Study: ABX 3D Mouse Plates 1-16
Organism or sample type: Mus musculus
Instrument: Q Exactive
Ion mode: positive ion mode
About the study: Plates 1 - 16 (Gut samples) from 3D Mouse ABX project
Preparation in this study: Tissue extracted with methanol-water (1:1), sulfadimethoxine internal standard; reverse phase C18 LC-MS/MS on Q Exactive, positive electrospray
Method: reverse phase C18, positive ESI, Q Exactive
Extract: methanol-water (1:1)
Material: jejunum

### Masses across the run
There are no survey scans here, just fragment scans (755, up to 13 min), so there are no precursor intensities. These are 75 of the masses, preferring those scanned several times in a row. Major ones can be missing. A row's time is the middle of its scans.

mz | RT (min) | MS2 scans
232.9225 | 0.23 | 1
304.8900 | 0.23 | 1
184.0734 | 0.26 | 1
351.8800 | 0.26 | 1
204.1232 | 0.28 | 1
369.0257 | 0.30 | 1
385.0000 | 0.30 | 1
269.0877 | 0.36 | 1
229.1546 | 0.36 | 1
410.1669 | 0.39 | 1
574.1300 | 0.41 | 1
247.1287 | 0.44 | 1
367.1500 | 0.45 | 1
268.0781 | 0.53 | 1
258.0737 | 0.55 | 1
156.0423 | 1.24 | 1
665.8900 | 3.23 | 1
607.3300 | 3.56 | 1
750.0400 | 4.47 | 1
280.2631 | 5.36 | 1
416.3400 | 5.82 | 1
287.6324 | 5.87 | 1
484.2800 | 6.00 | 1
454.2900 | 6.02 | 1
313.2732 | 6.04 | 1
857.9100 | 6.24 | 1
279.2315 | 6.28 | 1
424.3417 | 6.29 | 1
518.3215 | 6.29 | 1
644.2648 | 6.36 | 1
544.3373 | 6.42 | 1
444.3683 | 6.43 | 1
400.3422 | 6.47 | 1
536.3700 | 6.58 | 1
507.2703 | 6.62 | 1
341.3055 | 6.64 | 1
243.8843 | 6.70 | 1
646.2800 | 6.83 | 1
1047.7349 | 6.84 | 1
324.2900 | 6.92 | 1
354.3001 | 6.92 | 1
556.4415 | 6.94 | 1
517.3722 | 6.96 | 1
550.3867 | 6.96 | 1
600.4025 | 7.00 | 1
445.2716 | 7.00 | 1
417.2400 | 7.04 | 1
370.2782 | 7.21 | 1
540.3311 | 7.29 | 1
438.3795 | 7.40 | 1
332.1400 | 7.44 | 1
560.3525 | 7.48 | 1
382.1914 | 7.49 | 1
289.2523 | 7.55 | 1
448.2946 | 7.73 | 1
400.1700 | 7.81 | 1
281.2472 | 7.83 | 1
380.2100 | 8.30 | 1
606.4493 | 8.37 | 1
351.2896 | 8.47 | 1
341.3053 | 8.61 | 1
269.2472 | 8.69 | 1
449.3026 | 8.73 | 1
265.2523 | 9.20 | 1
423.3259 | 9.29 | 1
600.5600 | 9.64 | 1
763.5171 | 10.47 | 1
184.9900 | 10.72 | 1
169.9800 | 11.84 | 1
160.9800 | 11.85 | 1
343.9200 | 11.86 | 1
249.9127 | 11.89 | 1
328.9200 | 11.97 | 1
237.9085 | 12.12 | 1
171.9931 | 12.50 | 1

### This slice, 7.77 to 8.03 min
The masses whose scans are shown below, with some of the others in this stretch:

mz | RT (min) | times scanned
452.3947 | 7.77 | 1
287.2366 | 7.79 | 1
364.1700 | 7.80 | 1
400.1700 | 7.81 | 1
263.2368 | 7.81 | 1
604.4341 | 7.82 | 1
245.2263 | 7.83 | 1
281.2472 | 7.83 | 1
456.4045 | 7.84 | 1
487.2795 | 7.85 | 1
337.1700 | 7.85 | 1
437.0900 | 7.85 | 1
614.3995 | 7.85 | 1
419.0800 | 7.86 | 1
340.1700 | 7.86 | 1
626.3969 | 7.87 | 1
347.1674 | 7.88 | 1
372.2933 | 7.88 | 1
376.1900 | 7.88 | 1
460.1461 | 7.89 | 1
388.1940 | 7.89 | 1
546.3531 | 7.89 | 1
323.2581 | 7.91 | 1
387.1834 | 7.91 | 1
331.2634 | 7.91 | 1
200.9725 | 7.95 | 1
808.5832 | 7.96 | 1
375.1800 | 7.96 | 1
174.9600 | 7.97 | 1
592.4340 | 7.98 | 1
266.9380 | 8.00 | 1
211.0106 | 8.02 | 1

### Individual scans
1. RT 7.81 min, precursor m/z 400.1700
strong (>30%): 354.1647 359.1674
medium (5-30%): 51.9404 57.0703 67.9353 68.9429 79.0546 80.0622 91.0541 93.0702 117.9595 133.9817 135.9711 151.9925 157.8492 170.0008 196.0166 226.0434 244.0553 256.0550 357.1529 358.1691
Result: Neutral losses: CH2O2 to 354.1647. By mass alone: 93.0702 C7H9+, 91.0541 C7H7+, 79.0546 C6H7+, 57.0703 C4H9+. Tentative formulas, best first: C21H26N3O3S+ 0.31. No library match.

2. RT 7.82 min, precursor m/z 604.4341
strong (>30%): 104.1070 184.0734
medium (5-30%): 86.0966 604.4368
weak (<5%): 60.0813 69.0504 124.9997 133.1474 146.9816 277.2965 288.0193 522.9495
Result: Tentatively the lipid LPC 24:2 (C32H62NO7P, [M+H]+). Estimated probability 0.63.
Peaks: 604.4368 C32H63NO7P+ (precursor) | 184.0734 C5H15NO4P+ | 124.9997 C2H6O4P+ | 104.1070 C5H14NO+ | 86.0966 C5H12N+

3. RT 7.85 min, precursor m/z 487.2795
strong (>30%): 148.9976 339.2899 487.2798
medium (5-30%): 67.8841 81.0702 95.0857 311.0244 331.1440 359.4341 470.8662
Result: Tentatively CCCCCCCCC=CCCCCCCCC(=O)OCC(O)COP(=O)(O)OCC or a related isomer (C23H45O7P, [M+Na]+). This scan alone may not settle the call. Estimated probability 0.51.
Peaks: 487.2798 C23H45NaO7P+ (precursor) | 339.2899 C21H39O3+ (C2H6NaO4P lost) | 148.9976 C2H7NaO4P+ | 95.0857 C7H11+ | 81.0702 C6H9+
Candidates for C23H45O7P [M+Na]+, with the chance of each: CCCCCCCCC=CCCCCCCCC(=O)OCC(O)COP(=O)(O)OCC (0.35) | CCCCCCCCC=CCCCCCCCC(=O)OCC(O)COP(=O)(OC)OC (0.10) | CCCCCCCCC=CCCCCCCCC(=O)OC(CO)COP(=O)(O)OCC (in silico) (0.03) | other (0.52)

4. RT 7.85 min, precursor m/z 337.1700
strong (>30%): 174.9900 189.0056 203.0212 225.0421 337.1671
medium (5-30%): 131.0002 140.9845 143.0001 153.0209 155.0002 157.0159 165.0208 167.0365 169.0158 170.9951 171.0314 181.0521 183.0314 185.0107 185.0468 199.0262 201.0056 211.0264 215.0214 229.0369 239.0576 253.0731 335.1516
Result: Reads as nickel adduct ion (NiC15H35O2S+). Estimated probability 0.66.

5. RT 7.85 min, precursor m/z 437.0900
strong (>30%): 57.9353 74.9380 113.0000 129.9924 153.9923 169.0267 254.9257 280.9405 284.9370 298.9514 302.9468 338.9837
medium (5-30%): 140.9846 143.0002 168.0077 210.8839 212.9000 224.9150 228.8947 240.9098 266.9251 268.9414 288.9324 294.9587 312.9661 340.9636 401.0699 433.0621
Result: Likely inorganic or metal-containing ion. Estimated probability 0.65.

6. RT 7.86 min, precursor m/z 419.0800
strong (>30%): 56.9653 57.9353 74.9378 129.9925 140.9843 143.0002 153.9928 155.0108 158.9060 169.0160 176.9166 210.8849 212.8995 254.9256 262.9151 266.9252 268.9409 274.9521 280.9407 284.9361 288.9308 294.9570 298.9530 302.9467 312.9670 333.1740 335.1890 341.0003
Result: Likely inorganic or metal-containing ion. Estimated probability 0.80.

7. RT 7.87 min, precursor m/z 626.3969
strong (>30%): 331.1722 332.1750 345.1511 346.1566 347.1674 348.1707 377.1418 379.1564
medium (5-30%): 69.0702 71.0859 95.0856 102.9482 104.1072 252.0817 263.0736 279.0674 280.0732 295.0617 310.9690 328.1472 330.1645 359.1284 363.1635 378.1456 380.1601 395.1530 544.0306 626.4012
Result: By mass alone: 104.1072 C5H14NO+, 95.0856 C7H11+, 71.0859 C5H11+, 69.0702 C5H9+. No formula scored well. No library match.

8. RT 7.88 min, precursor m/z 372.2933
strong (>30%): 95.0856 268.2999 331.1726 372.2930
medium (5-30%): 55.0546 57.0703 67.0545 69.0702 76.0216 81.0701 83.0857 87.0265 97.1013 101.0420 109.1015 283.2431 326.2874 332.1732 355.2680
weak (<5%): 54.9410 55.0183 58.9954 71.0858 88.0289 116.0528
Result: Likely formula C21H41NO2S ([M+H]+, ion C21H42NO2S+). Estimated probability 0.92.
Peaks: 372.2930 C21H42NO2S+ (precursor) | 355.2680 C21H39O2S+ (NH3 lost) | 326.2874 C20H40NS+ (CH2O2 lost) | 268.2999 C18H38N+ (C3H4O2S lost) | 116.0528 C5H10NS+ | 109.1015 C8H13+ | 101.0420 C5H9S+ | 97.1013 C7H13+ | 95.0856 C7H11+ | 87.0265 C4H7S+ | 83.0857 C6H11+ | 81.0701 C6H9+ | 76.0216 C2H6NS+ | 71.0858 C5H11+ | 69.0702 C5H9+ | 67.0545 C5H7+ | 57.0703 C4H9+ | 55.0546 C4H7+
Candidates for C21H41NO2S [M+H]+, with the chance of each: CCCCCCCCCCCCCCCCCC1NC(C(=O)O)CS1 (in silico) (0.20) | 2-(octadec-9-enylamino)-3-sulfanylpropanoic acid, CCCCCCCCC=CCCCCCCCCNC(CS)C(=O)O (0.04) | other (0.76)

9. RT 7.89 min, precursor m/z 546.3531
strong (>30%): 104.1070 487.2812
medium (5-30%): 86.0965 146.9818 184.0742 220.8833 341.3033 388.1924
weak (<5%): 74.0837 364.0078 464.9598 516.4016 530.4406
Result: Likely formula C26H54NO7P ([M+Na]+, ion C26H54NNaO7P+). Estimated probability 0.95. Likely class: Glycerophospholipids.
Peaks: 487.2812 C23H45NaO7P+ (C3H9N lost) | 146.9818 C2H5NaO4P+ | 104.1070 C5H14NO+ | 86.0965 C5H12N+

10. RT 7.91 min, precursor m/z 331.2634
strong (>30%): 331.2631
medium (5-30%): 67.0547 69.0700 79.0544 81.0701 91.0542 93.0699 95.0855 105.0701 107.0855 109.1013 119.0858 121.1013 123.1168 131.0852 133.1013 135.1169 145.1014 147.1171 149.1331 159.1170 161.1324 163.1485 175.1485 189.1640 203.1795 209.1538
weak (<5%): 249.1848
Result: Tentatively the lipid FA 22:4;O (C22H36O3, [M+H-H2O]+). Estimated probability 0.84.
Peaks: 331.2631 C22H35O2+ (precursor) | 249.1848 C16H25O2+ (C6H10 lost) | 209.1538 C13H21O2+ (C9H14 lost) | 203.1795 C15H23+ (C7H12O2 lost) | 189.1640 C14H21+ (C8H14O2 lost) | 175.1485 C13H19+ (C9H16O2 lost) | 163.1485 C12H19+ (C10H16O2 lost) | 161.1324 C12H17+ (C10H18O2 lost) | 159.1170 C12H15+ (C10H20O2 lost) | 149.1331 C11H17+ (C11H18O2 lost) | 147.1171 C11H15+ (C11H20O2 lost) | 145.1014 C11H13+ (C11H22O2 lost) | 135.1169 C10H15+ (C12H20O2 lost) | 133.1013 C10H13+ (C12H22O2 lost) | 131.0852 C10H11+ | 123.1168 C9H15+ | 121.1013 C9H13+ | 119.0858 C9H11+ | 109.1013 C8H13+ | 107.0855 C8H11+ | 105.0701 C8H9+ | 95.0855 C7H11+ | 93.0699 C7H9+ | 91.0542 C7H7+ | 81.0701 C6H9+ | 79.0544 C6H7+ | 69.0700 C5H9+ | 67.0547 C5H7+

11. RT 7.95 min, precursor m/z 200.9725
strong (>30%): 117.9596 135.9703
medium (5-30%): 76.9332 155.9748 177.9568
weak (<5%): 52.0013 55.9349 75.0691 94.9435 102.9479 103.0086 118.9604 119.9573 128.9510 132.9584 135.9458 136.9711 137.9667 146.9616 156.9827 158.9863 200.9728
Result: Likely inorganic or metal-containing ion. Estimated probability 0.80.

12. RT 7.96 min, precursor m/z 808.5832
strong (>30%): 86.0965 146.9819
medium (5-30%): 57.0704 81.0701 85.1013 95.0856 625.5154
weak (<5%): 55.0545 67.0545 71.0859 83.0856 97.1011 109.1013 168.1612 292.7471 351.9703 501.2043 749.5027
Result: Likely formula C44H84NO8P ([M+Na]+, ion C44H84NNaO8P+). Estimated probability 0.83.
Peaks: 146.9819 C2H5NaO4P+ | 95.0856 C7H11+ | 86.0965 C5H12N+ | 85.1013 C6H13+ | 81.0701 C6H9+ | 71.0859 C5H11+ | 57.0704 C4H9+

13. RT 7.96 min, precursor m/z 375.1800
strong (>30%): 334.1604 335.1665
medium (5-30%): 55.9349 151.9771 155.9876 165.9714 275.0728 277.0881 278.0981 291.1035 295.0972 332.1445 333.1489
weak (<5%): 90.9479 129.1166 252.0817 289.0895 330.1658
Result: Ion formula probably C22H23N4O2+. This scan alone may not settle the call. Some main peaks are unassigned, so the spectrum may be mixed.

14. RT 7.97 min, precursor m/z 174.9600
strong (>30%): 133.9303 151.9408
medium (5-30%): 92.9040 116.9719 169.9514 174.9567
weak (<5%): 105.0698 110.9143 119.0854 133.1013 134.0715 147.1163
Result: Likely inorganic or metal-containing ion. Estimated probability 0.80.

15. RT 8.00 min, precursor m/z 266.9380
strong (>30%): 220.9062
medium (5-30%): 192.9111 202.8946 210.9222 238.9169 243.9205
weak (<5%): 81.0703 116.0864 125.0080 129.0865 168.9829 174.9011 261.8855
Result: Likely inorganic or metal-containing ion. Estimated probability 0.80.

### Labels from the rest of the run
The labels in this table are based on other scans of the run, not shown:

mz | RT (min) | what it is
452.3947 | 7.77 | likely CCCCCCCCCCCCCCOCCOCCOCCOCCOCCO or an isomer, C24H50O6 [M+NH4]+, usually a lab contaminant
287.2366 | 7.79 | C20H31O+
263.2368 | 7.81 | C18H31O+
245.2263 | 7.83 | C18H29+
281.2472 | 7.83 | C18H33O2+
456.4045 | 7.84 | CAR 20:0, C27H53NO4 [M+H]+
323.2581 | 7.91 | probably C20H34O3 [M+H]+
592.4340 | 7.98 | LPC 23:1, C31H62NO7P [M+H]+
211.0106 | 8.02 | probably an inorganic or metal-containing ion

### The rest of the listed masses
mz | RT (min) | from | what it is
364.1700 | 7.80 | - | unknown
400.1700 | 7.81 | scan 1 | unknown
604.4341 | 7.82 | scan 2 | tentatively LPC 24:2, C32H62NO7P [M+H]+
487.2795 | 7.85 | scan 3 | tentatively CCCCCCCCC=CCCCCCCCC(=O)OCC(O)COP(=O)(O)OCC or an isomer, C23H45O7P [M+Na]+
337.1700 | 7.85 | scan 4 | probably a nickel adduct ion
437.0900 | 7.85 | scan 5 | probably an inorganic or metal-containing ion
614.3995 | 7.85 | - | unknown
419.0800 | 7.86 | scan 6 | probably an inorganic or metal-containing ion
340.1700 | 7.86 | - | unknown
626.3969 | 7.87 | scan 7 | unknown
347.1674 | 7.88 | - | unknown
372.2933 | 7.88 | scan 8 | probably C21H41NO2S [M+H]+
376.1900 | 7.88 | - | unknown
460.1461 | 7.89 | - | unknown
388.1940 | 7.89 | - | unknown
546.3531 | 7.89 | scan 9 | probably C26H54NO7P [M+Na]+
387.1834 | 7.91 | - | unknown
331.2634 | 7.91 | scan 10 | tentatively FA 22:4;O, C22H36O3 [M+H-H2O]+
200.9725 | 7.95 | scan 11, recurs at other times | probably an inorganic or metal-containing ion (perhaps background, or a peak's tail)
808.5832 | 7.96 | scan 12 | probably C44H84NO8P [M+Na]+
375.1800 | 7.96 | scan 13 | tentatively C22H23N4O2+ (the spectrum may be mixed)
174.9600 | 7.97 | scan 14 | probably an inorganic or metal-containing ion
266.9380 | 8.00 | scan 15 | probably an inorganic or metal-containing ion